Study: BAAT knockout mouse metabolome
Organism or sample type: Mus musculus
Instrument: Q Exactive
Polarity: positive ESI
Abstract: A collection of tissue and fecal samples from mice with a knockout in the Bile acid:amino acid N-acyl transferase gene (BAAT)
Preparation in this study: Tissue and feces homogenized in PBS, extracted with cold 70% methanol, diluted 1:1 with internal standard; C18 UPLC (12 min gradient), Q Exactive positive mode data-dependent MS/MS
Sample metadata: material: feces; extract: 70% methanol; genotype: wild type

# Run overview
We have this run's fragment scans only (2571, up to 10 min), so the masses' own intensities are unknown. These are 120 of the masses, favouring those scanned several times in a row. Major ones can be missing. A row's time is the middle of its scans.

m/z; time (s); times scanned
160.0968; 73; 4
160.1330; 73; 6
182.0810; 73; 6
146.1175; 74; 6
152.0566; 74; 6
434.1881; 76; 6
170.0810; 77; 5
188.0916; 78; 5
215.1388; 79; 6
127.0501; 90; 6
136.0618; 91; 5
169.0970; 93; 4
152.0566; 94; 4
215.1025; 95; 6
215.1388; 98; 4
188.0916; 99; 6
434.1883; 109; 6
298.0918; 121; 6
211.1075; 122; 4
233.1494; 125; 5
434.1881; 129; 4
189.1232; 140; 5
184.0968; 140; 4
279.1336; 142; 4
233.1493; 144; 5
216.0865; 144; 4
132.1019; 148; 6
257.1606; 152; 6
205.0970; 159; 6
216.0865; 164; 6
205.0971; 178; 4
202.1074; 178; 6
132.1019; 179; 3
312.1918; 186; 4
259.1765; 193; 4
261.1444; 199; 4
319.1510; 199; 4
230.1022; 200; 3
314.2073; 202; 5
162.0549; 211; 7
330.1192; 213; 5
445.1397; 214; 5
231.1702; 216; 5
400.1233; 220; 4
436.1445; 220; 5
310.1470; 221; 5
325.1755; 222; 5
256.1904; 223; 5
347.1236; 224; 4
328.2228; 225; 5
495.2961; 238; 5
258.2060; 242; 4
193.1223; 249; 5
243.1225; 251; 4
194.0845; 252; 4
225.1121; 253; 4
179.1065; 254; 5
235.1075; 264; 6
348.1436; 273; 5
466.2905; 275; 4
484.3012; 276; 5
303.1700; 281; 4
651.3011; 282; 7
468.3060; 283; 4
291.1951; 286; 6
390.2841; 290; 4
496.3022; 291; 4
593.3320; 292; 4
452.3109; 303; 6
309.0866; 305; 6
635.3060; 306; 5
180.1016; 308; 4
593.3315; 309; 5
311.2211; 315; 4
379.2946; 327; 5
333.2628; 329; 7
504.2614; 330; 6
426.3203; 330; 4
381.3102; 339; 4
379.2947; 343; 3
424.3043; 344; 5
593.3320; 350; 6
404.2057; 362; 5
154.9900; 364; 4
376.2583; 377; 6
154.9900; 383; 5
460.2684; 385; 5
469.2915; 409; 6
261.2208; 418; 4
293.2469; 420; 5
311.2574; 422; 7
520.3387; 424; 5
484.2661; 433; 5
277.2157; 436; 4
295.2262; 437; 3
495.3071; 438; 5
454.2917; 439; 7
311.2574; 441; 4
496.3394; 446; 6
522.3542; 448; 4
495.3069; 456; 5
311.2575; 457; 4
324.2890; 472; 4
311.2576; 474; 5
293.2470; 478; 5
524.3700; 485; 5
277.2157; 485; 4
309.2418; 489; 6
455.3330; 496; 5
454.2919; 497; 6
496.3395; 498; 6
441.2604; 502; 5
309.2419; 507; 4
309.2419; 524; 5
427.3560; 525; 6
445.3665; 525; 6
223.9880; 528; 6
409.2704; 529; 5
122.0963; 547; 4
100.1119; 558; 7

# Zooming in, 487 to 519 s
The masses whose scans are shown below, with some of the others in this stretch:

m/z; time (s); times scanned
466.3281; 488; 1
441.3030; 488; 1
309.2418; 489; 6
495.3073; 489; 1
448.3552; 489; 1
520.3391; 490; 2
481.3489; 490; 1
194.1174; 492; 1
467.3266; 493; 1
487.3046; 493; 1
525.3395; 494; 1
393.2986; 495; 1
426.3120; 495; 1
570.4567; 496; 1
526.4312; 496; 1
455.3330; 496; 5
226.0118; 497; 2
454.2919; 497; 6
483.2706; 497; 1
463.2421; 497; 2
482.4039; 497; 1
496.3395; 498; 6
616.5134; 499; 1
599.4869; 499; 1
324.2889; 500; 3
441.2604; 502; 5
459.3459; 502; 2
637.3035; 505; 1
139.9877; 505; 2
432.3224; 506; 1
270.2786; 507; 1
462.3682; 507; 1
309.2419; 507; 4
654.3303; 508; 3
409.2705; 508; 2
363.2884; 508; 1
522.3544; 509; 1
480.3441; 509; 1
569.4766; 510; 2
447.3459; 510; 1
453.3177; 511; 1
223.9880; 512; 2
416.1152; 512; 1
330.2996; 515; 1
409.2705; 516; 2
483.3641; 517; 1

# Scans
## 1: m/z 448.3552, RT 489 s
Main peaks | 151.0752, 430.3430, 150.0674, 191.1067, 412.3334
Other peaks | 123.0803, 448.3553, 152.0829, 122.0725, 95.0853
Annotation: Formula candidates: C24H51NO4P+, score 0.10. Neutral losses: 2 H2O to 412.3334. Fragments with one fitting formula: 123.0803 C8H11O+.

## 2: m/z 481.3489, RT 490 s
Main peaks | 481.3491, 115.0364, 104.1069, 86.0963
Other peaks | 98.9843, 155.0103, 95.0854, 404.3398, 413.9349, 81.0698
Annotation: Fragments with one fitting formula: 104.1069 C5H14NO+, 95.0854 C7H11+, 86.0963 C5H12N+, 81.0698 C6H9+. Possible markers: 104.1069 (choline), 86.0963 (leucine or isoleucine immonium).

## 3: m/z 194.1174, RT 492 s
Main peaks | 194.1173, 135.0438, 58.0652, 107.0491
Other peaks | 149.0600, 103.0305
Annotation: Tentatively (4-carboxyphenyl)methyl-trimethylazanium, C[N+](C)(C)Cc1ccc(C(=O)O)cc1 (C11H16NO2, [M]+). (p = 0.58).
Structure candidates for C11H16NO2 [M]+, most likely first: (4-carboxyphenyl)methyl-trimethylazanium, C[N+](C)(C)Cc1ccc(C(=O)O)cc1 0.58 | (3-carboxyphenyl)methyl-trimethylazanium, C[N+](C)(C)Cc1cccc(C(=O)O)c1 0.06 | other 0.36
Peaks: 58.0652 C3H8N+ | 107.0491 C7H7O+ (loss of C4H9NO) | 135.0438 C8H7O2+ (loss of C3H9N) | 149.0600 C9H9O2+ (loss of C2H7N) | 194.1173 C11H16NO2+ (precursor)

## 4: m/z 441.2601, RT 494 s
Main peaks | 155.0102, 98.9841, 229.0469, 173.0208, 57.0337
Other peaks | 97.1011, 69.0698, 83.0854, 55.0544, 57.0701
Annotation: A weak lead: LPG O-14:1, C20H41O8P, [M+H]+. (p = 0.63).
Peaks: 55.0544 C4H7+ | 57.0337 C3H5O+ | 57.0701 C4H9+ | 69.0698 C5H9+ | 83.0854 C6H11+ | 97.1011 C7H13+ | 98.9841 H4O4P+ | 155.0102 C3H8O5P+ | 173.0208 C3H10O6P+ | 229.0469 C6H14O7P+

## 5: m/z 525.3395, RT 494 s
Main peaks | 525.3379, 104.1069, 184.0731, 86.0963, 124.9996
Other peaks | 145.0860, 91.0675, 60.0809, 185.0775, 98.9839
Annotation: Fragments with one fitting formula: 145.0860 C7H13O3+, 104.1069 C5H14NO+, 86.0963 C5H12N+, 60.0809 C3H10N+. Possible markers: 104.1069 (choline).

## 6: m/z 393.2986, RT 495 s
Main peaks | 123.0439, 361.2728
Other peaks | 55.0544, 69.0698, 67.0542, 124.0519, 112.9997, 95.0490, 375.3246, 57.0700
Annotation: Ion C24H41O4+, likely [M+H]+ of C24H40O4; structure open. (p = 0.88).
Structure candidates for C24H40O4 [M+H]+, most likely first: COC(=O)CCCCCCCCCCCCCCCCc1cc(O)cc(O)c1 (in silico) 0.13 | other 0.87
Peaks: 55.0544 C4H7+ | 57.0700 C4H9+ | 67.0542 C5H7+ | 69.0698 C5H9+ | 95.0490 C6H7O+ | 123.0439 C7H7O2+ | 361.2728 C23H37O3+ (loss of CH4O)

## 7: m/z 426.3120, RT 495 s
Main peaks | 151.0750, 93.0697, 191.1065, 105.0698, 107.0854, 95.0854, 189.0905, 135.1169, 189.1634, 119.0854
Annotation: Formula candidates: C24H45NO3P+, score 0.42; C26H40N3O2+, score 0.11. Fragments with one fitting formula: 135.1169 C10H15+, 119.0854 C9H11+, 107.0854 C8H11+, 105.0698 C8H9+, 95.0854 C7H11+, 93.0697 C7H9+.

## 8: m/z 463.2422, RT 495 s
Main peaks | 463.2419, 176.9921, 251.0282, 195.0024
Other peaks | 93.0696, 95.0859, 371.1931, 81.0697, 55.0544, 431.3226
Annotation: Comes out with scan 4, and the two masses fit one molecule, C20H41O8P, as [M+H]+ there and [M+Na]+ here. Likely the lipid LPG O-14:1 (C20H41O8P, [M+Na]+). (p = 0.71).
Peaks: 55.0544 C4H7+ | 81.0697 C6H9+ | 93.0696 C7H9+ | 95.0859 C7H11+ | 176.9921 C3H7NaO5P+ | 195.0024 C3H9NaO6P+ | 251.0282 C6H13NaO7P+ | 463.2419 C20H41NaO8P+ (precursor)

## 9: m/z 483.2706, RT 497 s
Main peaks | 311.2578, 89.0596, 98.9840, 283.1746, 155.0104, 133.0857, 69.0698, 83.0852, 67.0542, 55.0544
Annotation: Ion C22H44O9P+, likely [M+H]+ of C22H43O9P; structure open. (p = 0.97). Likely class: Glycerophospholipids.
Peaks: 55.0544 C4H7+ | 67.0542 C5H7+ | 69.0698 C5H9+ | 83.0852 C6H11+ | 89.0596 C4H9O2+ | 98.9840 H4O4P+ | 133.0857 C6H13O3+ | 155.0104 C3H8O5P+ | 311.2578 C19H35O3+

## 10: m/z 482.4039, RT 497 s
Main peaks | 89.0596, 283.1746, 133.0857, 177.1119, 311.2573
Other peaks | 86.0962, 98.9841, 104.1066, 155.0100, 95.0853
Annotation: Ion C25H56NO7+, likely [M+NH4]+ of C25H52O7; structure open. (p = 0.74).
Structure candidates for C25H52O7 [M+NH4]+, most likely first: CCCCCCCCCCCCCOCCOCCOCCOCCOCCOCCO 0.12 | CCCCCCCCCCCC(C)OCCOCCOCCOCCOCCOCCO (in silico) 0.06 | CCCCCCCC(CCCCC)OCCOCCOCCOCCOCCOCCO 0.04 | other 0.78
Peaks: 95.0853 C7H11+ | 283.1746 C12H27O7+

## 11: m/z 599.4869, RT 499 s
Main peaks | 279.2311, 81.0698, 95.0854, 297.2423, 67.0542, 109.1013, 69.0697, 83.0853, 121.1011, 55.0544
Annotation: Ion formula probably C35H67O7+.
Peaks: 55.0544 C4H7+ | 67.0542 C5H7+ | 69.0697 C5H9+ | 81.0698 C6H9+ | 83.0853 C6H11+ | 95.0854 C7H11+ | 109.1013 C8H13+ | 121.1011 C9H13+ | 279.2311 C18H31O2+ | 297.2423 C18H33O3+

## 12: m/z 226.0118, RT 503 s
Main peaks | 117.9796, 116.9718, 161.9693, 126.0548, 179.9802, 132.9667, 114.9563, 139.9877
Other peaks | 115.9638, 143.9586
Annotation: Reads as inorganic or metal-containing ion. (p = 0.80)

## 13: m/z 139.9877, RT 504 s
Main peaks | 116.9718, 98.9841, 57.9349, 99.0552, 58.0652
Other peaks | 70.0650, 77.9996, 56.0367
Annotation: Reads as inorganic or metal-containing ion. A better scan would help confirm this. (p = 0.78)

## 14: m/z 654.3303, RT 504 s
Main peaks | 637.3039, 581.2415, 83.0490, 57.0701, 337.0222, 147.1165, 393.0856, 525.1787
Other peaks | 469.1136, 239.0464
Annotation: Tentatively CC(C)(C)c1ccc(OP2(=O)OCC3(CO2)COP(=O)(Oc2ccc(C(C)(C)C)cc2C(C)(C)C)OC3)c(C(C)(C)C)c1 (C33H50O8P2, [M+NH4]+). (p = 0.51).
Structure candidates for C33H50O8P2 [M+NH4]+, most likely first: CC(C)(C)c1ccc(OP2(=O)OCC3(CO2)COP(=O)(Oc2ccc(C(C)(C)C)cc2C(C)(C)C)OC3)c(C(C)(C)C)c1 0.51 | other 0.49
Peaks: 57.0701 C4H9+ | 83.0490 C5H7O+ | 147.1165 C11H15+ | 239.0464 C11H12O4P+ | 337.0222 C11H15O8P2+ | 393.0856 C15H23O8P2+ | 525.1787 C25H35O8P2+ | 581.2415 C29H43O8P2+ (loss of C4H11N) | 637.3039 C33H51O8P2+ (loss of NH3)

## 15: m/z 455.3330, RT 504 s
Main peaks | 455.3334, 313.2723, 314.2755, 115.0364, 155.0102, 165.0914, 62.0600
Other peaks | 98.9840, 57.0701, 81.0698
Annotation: Ion C24H48NaO6+, likely [M+Na]+ of C24H48O6; structure open. (p = 0.83).
Structure candidates for C24H48O6 [M+Na]+, most likely first: 3-(2,3-Dihydroxypropoxy)-2-hydroxypropyl stearate, CCCCCCCCCCCCCCCCCC(=O)OCC(O)COCC(O)CO 0.06 | CCCCCCCCCCCCCCCCCC(=O)OC(CO)COCC(O)CO 0.05 | CC(C)CCCCCCCCCCCCCCC(=O)OCC(O)COCC(O)CO 0.04 | [2-(2,3-dihydroxypropoxy)-3-hydroxypropyl] octadecanoate, CCCCCCCCCCCCCCCCCC(=O)OCC(CO)OCC(O)CO 0.04 | other 0.81
Peaks: 57.0701 C4H9+ | 81.0698 C6H9+ | 115.0364 C3H8NaO3+ | 165.0914 C10H13O2+ | 313.2723 C19H37O3+ | 455.3334 C24H48NaO6+ (precursor)

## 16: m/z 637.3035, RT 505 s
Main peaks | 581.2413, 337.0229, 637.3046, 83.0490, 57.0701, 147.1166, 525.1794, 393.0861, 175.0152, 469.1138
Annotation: Elutes with scan 14, and together they fit one molecule, C33H50O8P2, as [M+NH4]+ there and [M+H]+ here. So this ion is probably C33H51O8P2+.
Peaks: 57.0701 C4H9+ | 83.0490 C5H7O+ | 147.1166 C11H15+ | 175.0152 C6H8O4P+ | 337.0229 C11H15O8P2+ | 393.0861 C15H23O8P2+ | 525.1794 C25H35O8P2+ | 581.2413 C29H43O8P2+ (loss of C4H8) | 637.3046 C33H51O8P2+ (precursor)

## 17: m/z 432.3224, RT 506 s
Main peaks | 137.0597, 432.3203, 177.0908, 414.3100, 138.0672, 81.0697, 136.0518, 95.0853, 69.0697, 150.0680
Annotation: Formula candidates: C25H42N3O3+, score 0.71. The first would be C25H41N3O3 as [M+H]+. If C25H42N3O3+: fragments: 414.3100 C25H40N3O2+, 177.0908 C11H13O2+, 137.0597 C8H9O2+, 95.0853 C7H11+, 81.0697 C6H9+, 69.0697 C5H9+.

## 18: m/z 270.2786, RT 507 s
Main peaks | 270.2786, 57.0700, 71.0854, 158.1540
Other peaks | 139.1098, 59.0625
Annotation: Ion C17H36NO+, likely [M+H]+ of C17H35NO; structure open. (p = 0.75).
Structure candidates for C17H35NO [M+H]+, most likely first: N-octylnonanamide, CCCCCCCCNC(=O)CCCCCCCC 0.07 | N,N-dioctylformamide, CCCCCCCCN(C=O)CCCCCCCC 0.04 | 3-tetradecyl-1,3-oxazolidine, CCCCCCCCCCCCCCN1CCOC1 0.04 | other 0.85
Peaks: 57.0700 C4H9+ | 71.0854 C5H11+ | 158.1540 C9H20NO+ | 270.2786 C17H36NO+ (precursor)

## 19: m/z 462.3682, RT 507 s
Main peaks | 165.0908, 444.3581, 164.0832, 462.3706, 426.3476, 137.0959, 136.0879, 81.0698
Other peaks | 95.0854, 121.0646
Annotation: Formula candidates: C27H48N3O3+, score 0.88; C25H53NO4P+, score 0.11. The first would be C27H47N3O3 as [M+H]+. If C27H48N3O3+: fragment formulas: 444.3581 C27H46N3O2+, 426.3476 C27H44N3O+, 165.0908 C10H13O2+, 137.0959 C9H13O+, 121.0646 C8H9O+, 95.0854 C7H11+, 81.0698 C6H9+. Neutral losses: H2O to 444.3581, 2 H2O to 426.3476.

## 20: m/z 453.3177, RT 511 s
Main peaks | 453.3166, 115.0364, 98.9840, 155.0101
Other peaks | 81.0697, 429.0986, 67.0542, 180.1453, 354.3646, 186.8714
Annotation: Ion formula probably C24H46NaO6+. A better scan would help confirm this. (p = 0.70).
Structure candidates for C24H46O6 [M+Na]+, most likely first: Sorbitan stearate, CCCCCCCCCCCCCCCCCC(=O)OCC(O)C1OCC(O)C1O 0.34 | other 0.66
Peaks: 67.0542 C5H7+ | 81.0697 C6H9+ | 115.0364 C3H8NaO3+ | 453.3166 C24H46NaO6+ (precursor)

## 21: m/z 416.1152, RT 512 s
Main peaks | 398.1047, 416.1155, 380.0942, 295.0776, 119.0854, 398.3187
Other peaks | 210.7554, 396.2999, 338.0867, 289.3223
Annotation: [M+Na]+ of C15H23NO11; a weak lead is CC(=O)NC1C(O)CC(O)(C(=O)O)OC1C(OC(C)=O)C(O)COC(C)=O or something close to it. Another ion of the same compound would help confirm this. (p = 0.50).
Peaks: 119.0854 C9H11+ | 295.0776 C12H16NaO7+ | 338.0867 C15H16NO8+ | 398.1047 C15H21NNaO10+ (loss of H2O) | 416.1155 C15H23NNaO11+ (precursor)

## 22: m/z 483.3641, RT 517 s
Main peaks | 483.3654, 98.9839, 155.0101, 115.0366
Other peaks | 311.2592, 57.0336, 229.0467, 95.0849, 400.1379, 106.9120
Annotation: Ion formula probably C24H53NO6P+. What was isolated is the M+1 isotope of that ion. (p = 0.63)

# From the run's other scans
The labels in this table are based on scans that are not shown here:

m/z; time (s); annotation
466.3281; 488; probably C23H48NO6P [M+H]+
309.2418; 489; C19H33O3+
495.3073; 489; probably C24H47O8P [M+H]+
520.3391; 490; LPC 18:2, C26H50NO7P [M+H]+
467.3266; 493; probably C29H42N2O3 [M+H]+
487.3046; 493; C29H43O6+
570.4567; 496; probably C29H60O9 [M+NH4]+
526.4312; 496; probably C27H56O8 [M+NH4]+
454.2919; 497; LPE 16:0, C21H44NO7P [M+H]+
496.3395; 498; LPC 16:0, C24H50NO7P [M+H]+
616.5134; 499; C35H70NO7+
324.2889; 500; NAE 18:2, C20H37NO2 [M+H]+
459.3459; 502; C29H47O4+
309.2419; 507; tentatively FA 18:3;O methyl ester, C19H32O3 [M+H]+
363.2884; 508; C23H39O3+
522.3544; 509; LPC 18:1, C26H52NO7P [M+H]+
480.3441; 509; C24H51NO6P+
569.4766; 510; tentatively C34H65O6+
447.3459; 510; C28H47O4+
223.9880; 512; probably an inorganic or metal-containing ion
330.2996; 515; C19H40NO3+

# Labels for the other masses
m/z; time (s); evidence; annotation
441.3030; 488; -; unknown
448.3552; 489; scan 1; unknown
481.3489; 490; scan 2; unknown
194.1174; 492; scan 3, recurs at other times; tentatively (4-carboxyphenyl)methyl-trimethylazanium, C11H16NO2 [M]+, usually a lab contaminant (perhaps background, or a peak's tail)
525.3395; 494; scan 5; unknown
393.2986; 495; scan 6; probably C24H40O4 [M+H]+
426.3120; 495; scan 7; unknown
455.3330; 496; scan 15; probably C24H48O6 [M+Na]+
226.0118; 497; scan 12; probably an inorganic or metal-containing ion
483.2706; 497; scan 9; probably C22H43O9P [M+H]+
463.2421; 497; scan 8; likely LPG O-14:1, C20H41O8P [M+Na]+
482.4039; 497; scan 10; probably C25H52O7 [M+NH4]+
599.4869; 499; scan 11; tentatively C35H67O7+
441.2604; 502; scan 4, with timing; probably [M+H]+ of the molecule that gives 463.2421 (likely LPG O-14:1)
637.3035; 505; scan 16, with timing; probably [M+H]+ of the molecule that gives 654.3303 (C33H50O8P2), usually a lab contaminant
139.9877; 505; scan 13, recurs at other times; probably an inorganic or metal-containing ion (perhaps background, or a peak's tail)
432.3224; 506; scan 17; unknown
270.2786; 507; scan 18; probably C17H35NO [M+H]+
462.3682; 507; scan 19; unknown
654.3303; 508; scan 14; tentatively CC(C)(C)c1ccc(OP2(=O)OCC3(CO2)COP(=O)(Oc2ccc(C(C)(C)C)cc2C(C)(C)C)OC3)c(C(C)(C)C)c1, C33H50O8P2 [M+NH4]+, usually a lab contaminant
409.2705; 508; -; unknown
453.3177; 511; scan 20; tentatively C24H46NaO6+
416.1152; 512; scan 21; tentatively CC(=O)NC1C(O)CC(O)(C(=O)O)OC1C(OC(C)=O)C(O)COC(C)=O or an isomer, C15H23NO11 [M+Na]+
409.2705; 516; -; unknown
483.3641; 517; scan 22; perhaps an isotope peak of C24H53NO6P+

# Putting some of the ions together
- At 497 s, 2 masses probably come from one molecule, likely LPG O-14:1 (C20H41O8P): 463.2421 [M+Na]+ and 441.2604 [M+H]+.
- At 508 s, 2 masses probably come from one molecule, tentatively CC(C)(C)c1ccc(OP2(=O)OCC3(CO2)COP(=O)(Oc2ccc(C(C)(C)C)cc2C(C)(C)C)OC3)c(C(C)(C)C)c1 (C33H50O8P2), usually a lab contaminant: 654.3303 [M+NH4]+ and 637.3035 [M+H]+.